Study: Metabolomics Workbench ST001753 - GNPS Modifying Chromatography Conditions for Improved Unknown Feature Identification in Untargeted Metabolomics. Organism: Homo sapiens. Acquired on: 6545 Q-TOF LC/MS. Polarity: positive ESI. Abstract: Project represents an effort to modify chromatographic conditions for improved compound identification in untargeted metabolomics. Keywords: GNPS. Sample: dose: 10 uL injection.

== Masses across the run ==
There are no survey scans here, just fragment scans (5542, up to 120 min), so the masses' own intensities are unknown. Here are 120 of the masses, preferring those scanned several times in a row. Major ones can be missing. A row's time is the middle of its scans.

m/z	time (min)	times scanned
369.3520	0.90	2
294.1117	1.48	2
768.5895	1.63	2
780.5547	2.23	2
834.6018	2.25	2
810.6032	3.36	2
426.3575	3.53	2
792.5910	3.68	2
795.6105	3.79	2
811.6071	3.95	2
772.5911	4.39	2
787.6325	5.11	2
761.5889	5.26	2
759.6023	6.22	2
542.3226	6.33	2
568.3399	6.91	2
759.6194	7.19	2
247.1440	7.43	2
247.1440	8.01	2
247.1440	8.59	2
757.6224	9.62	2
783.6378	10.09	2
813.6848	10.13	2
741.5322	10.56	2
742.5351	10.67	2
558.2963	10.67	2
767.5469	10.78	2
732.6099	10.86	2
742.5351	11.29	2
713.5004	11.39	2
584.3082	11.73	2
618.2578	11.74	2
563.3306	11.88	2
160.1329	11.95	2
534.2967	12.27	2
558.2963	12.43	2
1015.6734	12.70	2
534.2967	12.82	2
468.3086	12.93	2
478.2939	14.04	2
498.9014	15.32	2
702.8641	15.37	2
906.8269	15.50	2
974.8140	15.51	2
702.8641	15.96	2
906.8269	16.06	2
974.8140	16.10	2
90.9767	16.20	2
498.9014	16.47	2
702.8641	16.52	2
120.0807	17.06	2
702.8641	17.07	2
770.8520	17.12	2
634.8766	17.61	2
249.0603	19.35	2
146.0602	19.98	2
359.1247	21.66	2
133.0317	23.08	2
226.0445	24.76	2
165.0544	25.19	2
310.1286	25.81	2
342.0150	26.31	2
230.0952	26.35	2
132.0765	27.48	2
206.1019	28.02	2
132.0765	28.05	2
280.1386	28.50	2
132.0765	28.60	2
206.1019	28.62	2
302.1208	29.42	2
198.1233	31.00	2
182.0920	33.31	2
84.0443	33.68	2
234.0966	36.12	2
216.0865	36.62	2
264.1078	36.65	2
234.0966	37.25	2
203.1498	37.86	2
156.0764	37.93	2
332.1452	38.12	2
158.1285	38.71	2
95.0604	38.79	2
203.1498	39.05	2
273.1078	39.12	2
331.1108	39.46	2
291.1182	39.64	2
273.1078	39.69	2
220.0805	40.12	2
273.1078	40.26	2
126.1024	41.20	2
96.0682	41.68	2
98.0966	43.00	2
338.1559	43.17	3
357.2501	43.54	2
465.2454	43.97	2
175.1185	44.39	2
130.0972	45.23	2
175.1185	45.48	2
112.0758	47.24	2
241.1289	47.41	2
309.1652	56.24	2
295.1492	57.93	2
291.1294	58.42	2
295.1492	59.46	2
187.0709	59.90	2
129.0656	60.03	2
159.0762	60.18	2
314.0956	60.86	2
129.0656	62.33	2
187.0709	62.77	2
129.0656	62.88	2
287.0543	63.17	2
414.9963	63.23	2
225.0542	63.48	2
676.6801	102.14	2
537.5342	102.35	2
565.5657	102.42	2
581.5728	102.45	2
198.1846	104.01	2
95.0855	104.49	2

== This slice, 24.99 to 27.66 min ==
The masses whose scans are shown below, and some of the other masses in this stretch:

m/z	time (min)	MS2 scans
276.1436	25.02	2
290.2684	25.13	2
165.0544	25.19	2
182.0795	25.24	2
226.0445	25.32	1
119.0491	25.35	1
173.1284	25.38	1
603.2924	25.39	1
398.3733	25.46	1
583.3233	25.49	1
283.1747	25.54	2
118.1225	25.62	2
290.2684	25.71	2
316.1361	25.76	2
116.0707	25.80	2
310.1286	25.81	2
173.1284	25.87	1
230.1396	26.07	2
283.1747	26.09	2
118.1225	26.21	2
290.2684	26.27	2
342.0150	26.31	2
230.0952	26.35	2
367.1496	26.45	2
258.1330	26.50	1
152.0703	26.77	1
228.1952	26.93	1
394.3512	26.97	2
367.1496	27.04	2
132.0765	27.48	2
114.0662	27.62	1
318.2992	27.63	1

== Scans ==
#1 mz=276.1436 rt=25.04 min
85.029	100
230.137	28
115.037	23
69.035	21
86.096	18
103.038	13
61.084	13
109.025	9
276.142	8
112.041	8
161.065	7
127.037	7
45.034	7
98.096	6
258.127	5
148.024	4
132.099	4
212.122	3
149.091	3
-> C12H22NO6+; most likely C12H21NO6 as [M+H]+. No structure assigned.
Peak formulas, by exact mass:
45.034: C2H5O+
69.035: C4H5O+
85.029: C4H5O2+ (C8H17NO4 lost)
86.096: C5H12N+ (C7H10O6 lost)
98.096: C6H12N+ (C6H10O6 lost)
103.038: C4H7O3+ (C8H15NO3 lost)
230.137: C11H20NO4+ (CH2O2 lost)
276.142: precursor

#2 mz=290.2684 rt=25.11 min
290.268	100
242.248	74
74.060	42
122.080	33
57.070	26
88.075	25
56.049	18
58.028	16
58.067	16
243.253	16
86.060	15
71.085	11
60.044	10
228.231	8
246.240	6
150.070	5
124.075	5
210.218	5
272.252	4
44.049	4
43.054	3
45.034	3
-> Tentatively N,N-bis(2-hydroxyethyl)dodecan-1-amine oxide, CCCCCCCCCCCC[N+]([O-])(CCO)CCO or a related isomer (C16H35NO3, [M+H]+).
Ranked candidates for C16H35NO3 [M+H]+:
N,N-bis(2-hydroxyethyl)dodecan-1-amine oxide, CCCCCCCCCCCC[N+]([O-])(CCO)CCO: 0.30
other: 0.70
Peak formulas, by exact mass:
43.054: C3H7+
44.049: C2H6N+
45.034: C2H5O+
56.049: C3H6N+
57.070: C4H9+
58.028: C2H4NO+
60.044: C2H6NO+
71.085: C5H11+
74.060: C3H8NO+
86.060: C4H8NO+
88.075: C4H10NO+
122.080: C4H12NO3+ (C12H24 lost)
228.231: C14H30NO+ (C2H6O2 lost)
242.248: C15H32NO+ (CH4O2 lost)
290.268: precursor

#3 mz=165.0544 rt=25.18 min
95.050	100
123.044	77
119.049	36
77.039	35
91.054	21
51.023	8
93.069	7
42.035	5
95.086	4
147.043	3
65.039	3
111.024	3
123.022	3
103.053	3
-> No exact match. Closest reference: Tropic acid, O=C(O)C(CO)c1ccccc1 ([M+H-H2O]+ 149.0597), shifted by +15.9949 (+O). Ion formula C9H9O3+. Suggests an extra oxygen (hydroxylated or oxidized form). The scaffold is a hypothesis.
Peak formulas, by exact mass:
77.039: C6H5+ (C3H4O3 lost)
91.054: C7H7+ (C2H2O3 lost)
93.069: C7H9+ (C2O3 lost)
95.050: C6H7O+ (C3H2O2 lost)
119.049: C8H7O+ (CH2O2 lost)
123.044: C7H7O2+ (C2H2O lost)
147.043: C9H7O2+ (H2O lost)

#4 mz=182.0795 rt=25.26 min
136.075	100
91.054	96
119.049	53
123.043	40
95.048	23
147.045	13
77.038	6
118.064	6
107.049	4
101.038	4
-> [M+H]+ of Tyrosine (C9H11NO3); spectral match. NC(Cc1ccc(O)cc1)C(=O)O Alternative with the same formula: 3-Hydroxyphenylalanine (NC(Cc1cccc(O)c1)C(=O)O).
Peak formulas, by exact mass:
91.054: C7H7+ (C2H5NO3 lost)
95.048: C6H7O+ (C3H5NO2 lost)
118.064: C8H8N+ (CH2O2 + H2O lost)
119.049: C8H7O+ (CH5NO2 lost)
123.043: C7H7O2+ (C2H5NO lost)
136.075: C8H10NO+ (CH2O2 lost)
147.045: C9H7O2+ (H2O + NH3 lost)

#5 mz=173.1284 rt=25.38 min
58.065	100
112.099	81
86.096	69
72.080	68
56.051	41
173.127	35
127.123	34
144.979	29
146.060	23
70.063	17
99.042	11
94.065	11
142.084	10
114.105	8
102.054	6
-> C8H17N2O2+; most likely C8H16N2O2 as [M+H]+. No structure assigned. Likely class: Carboxylic acids and derivatives.
Peak formulas, by exact mass:
56.051: C3H6N+ (C5H11NO2 lost)
58.065: C3H8N+ (C5H9NO2 lost)
72.080: C4H10N+ (C4H7NO2 lost)
86.096: C5H12N+ (C3H5NO2 lost)
94.065: C6H8N+
102.054: C4H8NO2+ (C4H9N lost)
127.123: C7H15N2+ (CH2O2 lost)
173.127: precursor

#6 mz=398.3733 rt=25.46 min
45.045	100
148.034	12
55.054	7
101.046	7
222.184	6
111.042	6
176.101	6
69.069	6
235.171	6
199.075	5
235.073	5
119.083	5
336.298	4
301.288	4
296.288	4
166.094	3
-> Fragments with one fitting formula: 69.069 C5H9+, 55.054 C4H7+. Ranked ion formulas (unconfirmed): C23H48N3O2+, score 0.29. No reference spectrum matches.

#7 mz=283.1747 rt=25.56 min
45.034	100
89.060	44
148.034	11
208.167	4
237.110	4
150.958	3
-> Tentatively Hexaethylene glycol, OCCOCCOCCOCCOCCOCCO (C12H26O7, [M+H]+). Likely class: Organooxygen compounds.
Ranked candidates for C12H26O7 [M+H]+:
Hexaethylene glycol, OCCOCCOCCOCCOCCOCCO: 0.68
other: 0.32
Peak formulas, by exact mass:
45.034: C2H5O+
89.060: C4H9O2+ (C8H18O5 lost)

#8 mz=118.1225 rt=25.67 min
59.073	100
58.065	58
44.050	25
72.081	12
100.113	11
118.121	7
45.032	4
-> Likely N,N-Diethylethanolamine, CCN(CC)CCO (C6H15NO, [M+H]+).
Ranked candidates for C6H15NO [M+H]+:
N,N-Diethylethanolamine, CCN(CC)CCO: 0.80
other: 0.20
Peak formulas, by exact mass:
44.050: C2H6N+ (C4H10O lost)
58.065: C3H8N+ (C3H8O lost)
72.081: C4H10N+ (C2H6O lost)
100.113: C6H14N+ (H2O lost)
118.121: precursor

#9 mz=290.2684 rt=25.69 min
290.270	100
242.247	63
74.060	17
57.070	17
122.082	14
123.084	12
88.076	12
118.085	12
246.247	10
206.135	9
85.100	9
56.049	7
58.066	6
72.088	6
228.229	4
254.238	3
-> Tentatively N,N-bis(2-hydroxyethyl)dodecan-1-amine oxide, CCCCCCCCCCCC[N+]([O-])(CCO)CCO or a related isomer (C16H35NO3, [M+H]+). Likely class: Organonitrogen compounds.
Ranked candidates for C16H35NO3 [M+H]+:
N,N-bis(2-hydroxyethyl)dodecan-1-amine oxide, CCCCCCCCCCCC[N+]([O-])(CCO)CCO: 0.29
other: 0.71
Peak formulas, by exact mass:
56.049: C3H6N+
57.070: C4H9+
58.066: C3H8N+
74.060: C3H8NO+
85.100: C6H13+
88.076: C4H10NO+
122.082: C4H12NO3+ (C12H24 lost)
242.247: C15H32NO+ (CH4O2 lost)
290.270: precursor

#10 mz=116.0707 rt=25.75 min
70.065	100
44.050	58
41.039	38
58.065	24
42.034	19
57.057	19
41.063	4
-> The ion is C5H10NO2+.
Peak formulas, by exact mass:
41.039: C3H5+ (C2H5NO2 lost)
42.034: C2H4N+ (C3H6O2 lost)
44.050: C2H6N+ (C3H4O2 lost)
58.065: C3H8N+ (C2H2O2 lost)
70.065: C4H8N+ (CH2O2 lost)

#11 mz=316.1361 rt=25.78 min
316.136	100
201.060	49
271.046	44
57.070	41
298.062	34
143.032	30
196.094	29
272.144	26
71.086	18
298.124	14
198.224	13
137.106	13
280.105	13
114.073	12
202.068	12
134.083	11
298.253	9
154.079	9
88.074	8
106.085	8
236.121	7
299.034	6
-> The ion is C12H23NNaO7+. A better scan would help confirm this.

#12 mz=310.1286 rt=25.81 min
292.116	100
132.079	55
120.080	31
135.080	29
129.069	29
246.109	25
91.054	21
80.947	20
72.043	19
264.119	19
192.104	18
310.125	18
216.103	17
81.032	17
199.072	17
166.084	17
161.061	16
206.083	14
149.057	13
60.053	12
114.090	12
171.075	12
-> C15H20NO6+; most likely C15H19NO6 as [M+H]+. No structure assigned.
Peak formulas, by exact mass:
81.032: C5H5O+
91.054: C7H7+
120.080: C8H10N+ (C7H10O6 lost)
129.069: C10H9+ (C5H11NO6 lost)
135.080: C9H11O+ (C6H9NO5 lost)
216.103: C13H14NO2+ (C2H6O4 lost)
292.116: C15H18NO5+ (H2O lost)
310.125: precursor

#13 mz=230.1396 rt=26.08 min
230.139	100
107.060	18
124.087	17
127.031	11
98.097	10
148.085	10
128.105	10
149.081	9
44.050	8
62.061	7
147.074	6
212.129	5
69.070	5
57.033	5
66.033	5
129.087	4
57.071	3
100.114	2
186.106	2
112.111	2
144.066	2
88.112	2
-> Tentative composition C12H16N5+. A better scan would help confirm this.
Peak formulas, by exact mass:
44.050: C2H6N+ (C10H10N4 lost)
57.071: C4H9+ (C8H7N5 lost)
66.033: C4H4N+ (C8H12N4 lost)
69.070: C5H9+ (C7H7N5 lost)
98.097: C6H12N+ (C6H4N4 lost)
107.060: C6H7N2+ (C6H9N3 lost)
124.087: C6H10N3+ (C6H6N2 lost)
149.081: C7H9N4+ (C5H7N lost)
230.139: precursor

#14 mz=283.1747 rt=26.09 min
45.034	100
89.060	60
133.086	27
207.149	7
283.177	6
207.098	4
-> Tentatively Hexaethylene glycol, OCCOCCOCCOCCOCCOCCO (C12H26O7, [M+H]+).
Ranked candidates for C12H26O7 [M+H]+:
Hexaethylene glycol, OCCOCCOCCOCCOCCOCCO: 0.69
other: 0.31
Peak formulas, by exact mass:
45.034: C2H5O+
89.060: C4H9O2+ (C8H18O5 lost)
133.086: C6H13O3+ (C6H14O4 lost)
283.177: precursor

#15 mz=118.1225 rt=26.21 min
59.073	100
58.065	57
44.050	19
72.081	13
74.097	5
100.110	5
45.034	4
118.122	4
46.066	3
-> Likely N,N-Diethylethanolamine, CCN(CC)CCO (C6H15NO, [M+H]+).
Ranked candidates for C6H15NO [M+H]+:
N,N-Diethylethanolamine, CCN(CC)CCO: 0.80
other: 0.20
Peak formulas, by exact mass:
44.050: C2H6N+ (C4H10O lost)
45.034: C2H5O+ (C4H11N lost)
58.065: C3H8N+ (C3H8O lost)
72.081: C4H10N+ (C2H6O lost)
74.097: C4H12N+ (C2H4O lost)
118.122: precursor

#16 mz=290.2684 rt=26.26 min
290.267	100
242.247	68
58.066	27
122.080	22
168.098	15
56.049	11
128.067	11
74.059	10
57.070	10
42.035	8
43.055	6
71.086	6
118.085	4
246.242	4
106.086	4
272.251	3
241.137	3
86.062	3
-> Tentatively N,N-bis(2-hydroxyethyl)dodecan-1-amine oxide, CCCCCCCCCCCC[N+]([O-])(CCO)CCO or a related isomer (C16H35NO3, [M+H]+). Likely class: Organonitrogen compounds.
Ranked candidates for C16H35NO3 [M+H]+:
N,N-bis(2-hydroxyethyl)dodecan-1-amine oxide, CCCCCCCCCCCC[N+]([O-])(CCO)CCO: 0.29
other: 0.71
Peak formulas, by exact mass:
42.035: C2H4N+
43.055: C3H7+
56.049: C3H6N+
57.070: C4H9+
58.066: C3H8N+
71.086: C5H11+
74.059: C3H8NO+
106.086: C4H12NO2+ (C12H24O lost)
122.080: C4H12NO3+ (C12H24 lost)
242.247: C15H32NO+ (CH4O2 lost)
246.242: C14H32NO2+ (C2H4O lost)
290.267: precursor

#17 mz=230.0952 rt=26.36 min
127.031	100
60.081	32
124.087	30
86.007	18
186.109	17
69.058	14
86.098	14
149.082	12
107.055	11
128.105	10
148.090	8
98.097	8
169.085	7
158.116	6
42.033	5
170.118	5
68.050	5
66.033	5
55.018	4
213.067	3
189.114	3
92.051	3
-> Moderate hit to Ergothioneine, C[N+](C)(C)C(Cc1c[nH]c(=S)[nH]1)C(=O)O; C9H16N3O2S as [M]+. The formula is firmer than the structure.
Peak formulas, by exact mass:
60.081: C3H10N+ (C6H6N2O2S lost)
68.050: C4H6N+ (C5H10N2O2S lost)
127.031: C5H7N2S+ (C4H9NO2 lost)

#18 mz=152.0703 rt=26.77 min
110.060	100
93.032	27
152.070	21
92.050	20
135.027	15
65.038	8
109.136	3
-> [M+H]+ of C8H9NO2: Acetaminophen, CC(=O)Nc1ccc(O)cc1.
Ranked candidates for C8H9NO2 [M+H]+:
Acetaminophen, CC(=O)Nc1ccc(O)cc1: 0.91
other: 0.09
Peak formulas, by exact mass:
65.038: C5H5+ (C3H5NO2 lost)
92.050: C6H6N+ (C2H4O2 lost)
110.060: C6H8NO+ (C2H2O lost)
152.070: precursor

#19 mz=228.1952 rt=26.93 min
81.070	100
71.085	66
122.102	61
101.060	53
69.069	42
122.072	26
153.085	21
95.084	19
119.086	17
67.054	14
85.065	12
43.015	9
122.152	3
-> The ion is C13H26NO2+.
Peak formulas, by exact mass:
67.054: C5H7+ (C8H19NO2 lost)
69.069: C5H9+ (C8H17NO2 lost)
71.085: C5H11+ (C8H15NO2 lost)
81.070: C6H9+ (C7H17NO2 lost)
85.065: C5H9O+ (C8H17NO lost)
101.060: C5H9O2+ (C8H17N lost)
119.086: C9H11+

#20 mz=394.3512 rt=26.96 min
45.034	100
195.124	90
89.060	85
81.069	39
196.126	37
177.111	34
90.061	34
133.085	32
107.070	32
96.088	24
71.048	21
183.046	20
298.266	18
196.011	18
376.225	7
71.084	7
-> C21H48NO5+; most likely C21H44O5 as [M+NH4]+. No structure assigned. A better scan would help confirm this.
Ranked candidates for C21H44O5 [M+NH4]+:
2-[2-[2-(2-tridecoxyethoxy)ethoxy]ethoxy]ethanol, CCCCCCCCCCCCCOCCOCCOCCOCCO: 0.10
2-[2-[2-(2-tridecan-7-yloxyethoxy)ethoxy]ethoxy]ethanol, CCCCCCC(CCCCCC)OCCOCCOCCOCCO: 0.05
CCCCCCCCCCCC(C)OCCOCCOCCOCCO (in silico): 0.04
other: 0.81
Peak formulas, by exact mass:
45.034: C2H5O+
71.048: C4H7O+
81.069: C6H9+
107.070: C4H11O3+
195.124: C8H19O5+ (C13H29N lost)

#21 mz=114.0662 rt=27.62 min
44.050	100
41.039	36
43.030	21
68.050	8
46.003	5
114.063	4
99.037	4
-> C4H8N3O+; most likely C4H7N3O as [M+H]+. No structure assigned.
Ranked candidates for C4H7N3O [M+H]+:
Creatinine, CN1CC(=O)NC1=N: 0.34
other: 0.66
Peak formulas, by exact mass:
41.039: C3H5+ (CH3N3O lost)
44.050: C2H6N+ (C2H2N2O lost)

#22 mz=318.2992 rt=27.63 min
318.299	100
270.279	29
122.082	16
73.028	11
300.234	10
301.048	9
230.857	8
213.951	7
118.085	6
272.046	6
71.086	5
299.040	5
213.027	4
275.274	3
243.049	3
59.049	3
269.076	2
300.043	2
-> The ion is C18H40NO3+.
Ranked candidates for C18H36O3 [M+NH4]+:
2-hydroxyoctadecanoate, CCCCCCCCCCCCCCCCC(O)C(=O)O: 0.13
other: 0.87
Peak formulas, by exact mass:
59.049: C3H7O+
71.086: C5H11+
73.028: C3H5O2+
118.085: C5H12NO2+
122.082: C4H12NO3+ (C14H28 lost)
270.279: C17H36NO+ (CH4O2 lost)
318.299: precursor

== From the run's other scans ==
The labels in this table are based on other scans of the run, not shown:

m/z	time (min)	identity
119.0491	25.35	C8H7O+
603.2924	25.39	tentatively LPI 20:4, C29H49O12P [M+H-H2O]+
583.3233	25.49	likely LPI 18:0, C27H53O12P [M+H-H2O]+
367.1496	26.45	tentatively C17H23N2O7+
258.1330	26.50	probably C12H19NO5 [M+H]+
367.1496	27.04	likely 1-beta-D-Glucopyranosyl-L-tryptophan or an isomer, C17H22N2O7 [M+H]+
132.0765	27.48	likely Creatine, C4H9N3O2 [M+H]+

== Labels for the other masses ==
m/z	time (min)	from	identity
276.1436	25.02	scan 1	probably C12H21NO6 [M+H]+
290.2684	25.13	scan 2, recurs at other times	tentatively N,N-bis(2-hydroxyethyl)dodecan-1-amine oxide or an isomer, C16H35NO3 [M+H]+, usually a lab contaminant (perhaps background, or a peak's tail)
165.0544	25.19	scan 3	C9H9O3+
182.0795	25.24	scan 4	putatively Tyrosine or an isomer, C9H11NO3 [M+H]+
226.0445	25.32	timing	probably [M+2Na-H]+ of the molecule that gives 182.0795 (putatively Tyrosine or an isomer)
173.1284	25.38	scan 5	probably C8H16N2O2 [M+H]+
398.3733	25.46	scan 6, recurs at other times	unlabelled (perhaps background, or a peak's tail)
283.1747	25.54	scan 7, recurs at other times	tentatively Hexaethylene glycol, C12H26O7 [M+H]+, usually a lab contaminant (perhaps background, or a peak's tail)
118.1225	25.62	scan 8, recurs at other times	likely N,N-Diethylethanolamine, C6H15NO [M+H]+, usually a lab contaminant (perhaps background, or a peak's tail)
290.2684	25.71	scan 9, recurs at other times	tentatively N,N-bis(2-hydroxyethyl)dodecan-1-amine oxide or an isomer, C16H35NO3 [M+H]+, usually a lab contaminant (perhaps background, or a peak's tail)
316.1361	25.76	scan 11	probably C12H23NNaO7+
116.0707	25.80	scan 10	C5H10NO2+
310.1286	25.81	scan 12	probably C15H19NO6 [M+H]+
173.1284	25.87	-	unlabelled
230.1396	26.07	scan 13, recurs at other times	tentatively C12H16N5+ (perhaps background, or a peak's tail)
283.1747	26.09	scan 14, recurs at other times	tentatively Hexaethylene glycol, C12H26O7 [M+H]+, usually a lab contaminant (perhaps background, or a peak's tail)
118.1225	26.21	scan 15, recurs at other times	likely N,N-Diethylethanolamine, C6H15NO [M+H]+, usually a lab contaminant (perhaps background, or a peak's tail)
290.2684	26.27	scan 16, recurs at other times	tentatively N,N-bis(2-hydroxyethyl)dodecan-1-amine oxide or an isomer, C16H35NO3 [M+H]+, usually a lab contaminant (perhaps background, or a peak's tail)
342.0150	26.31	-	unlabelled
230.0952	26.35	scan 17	tentatively Ergothioneine or an isomer, C9H16N3O2S [M]+
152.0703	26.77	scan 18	Acetaminophen, C8H9NO2 [M+H]+
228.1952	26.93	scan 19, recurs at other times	C13H26NO2+ (perhaps background, or a peak's tail)
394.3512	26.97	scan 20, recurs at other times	probably C21H44O5 [M+NH4]+ (perhaps background, or a peak's tail)
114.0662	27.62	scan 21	probably C4H7N3O [M+H]+
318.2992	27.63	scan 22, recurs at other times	C18H40NO3+ (perhaps background, or a peak's tail)

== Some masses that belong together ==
- At 25.24 min, 2 masses probably come from one molecule, putatively Tyrosine or an isomer (C9H11NO3): 182.0795 [M+H]+ and 226.0445 [M+2Na-H]+.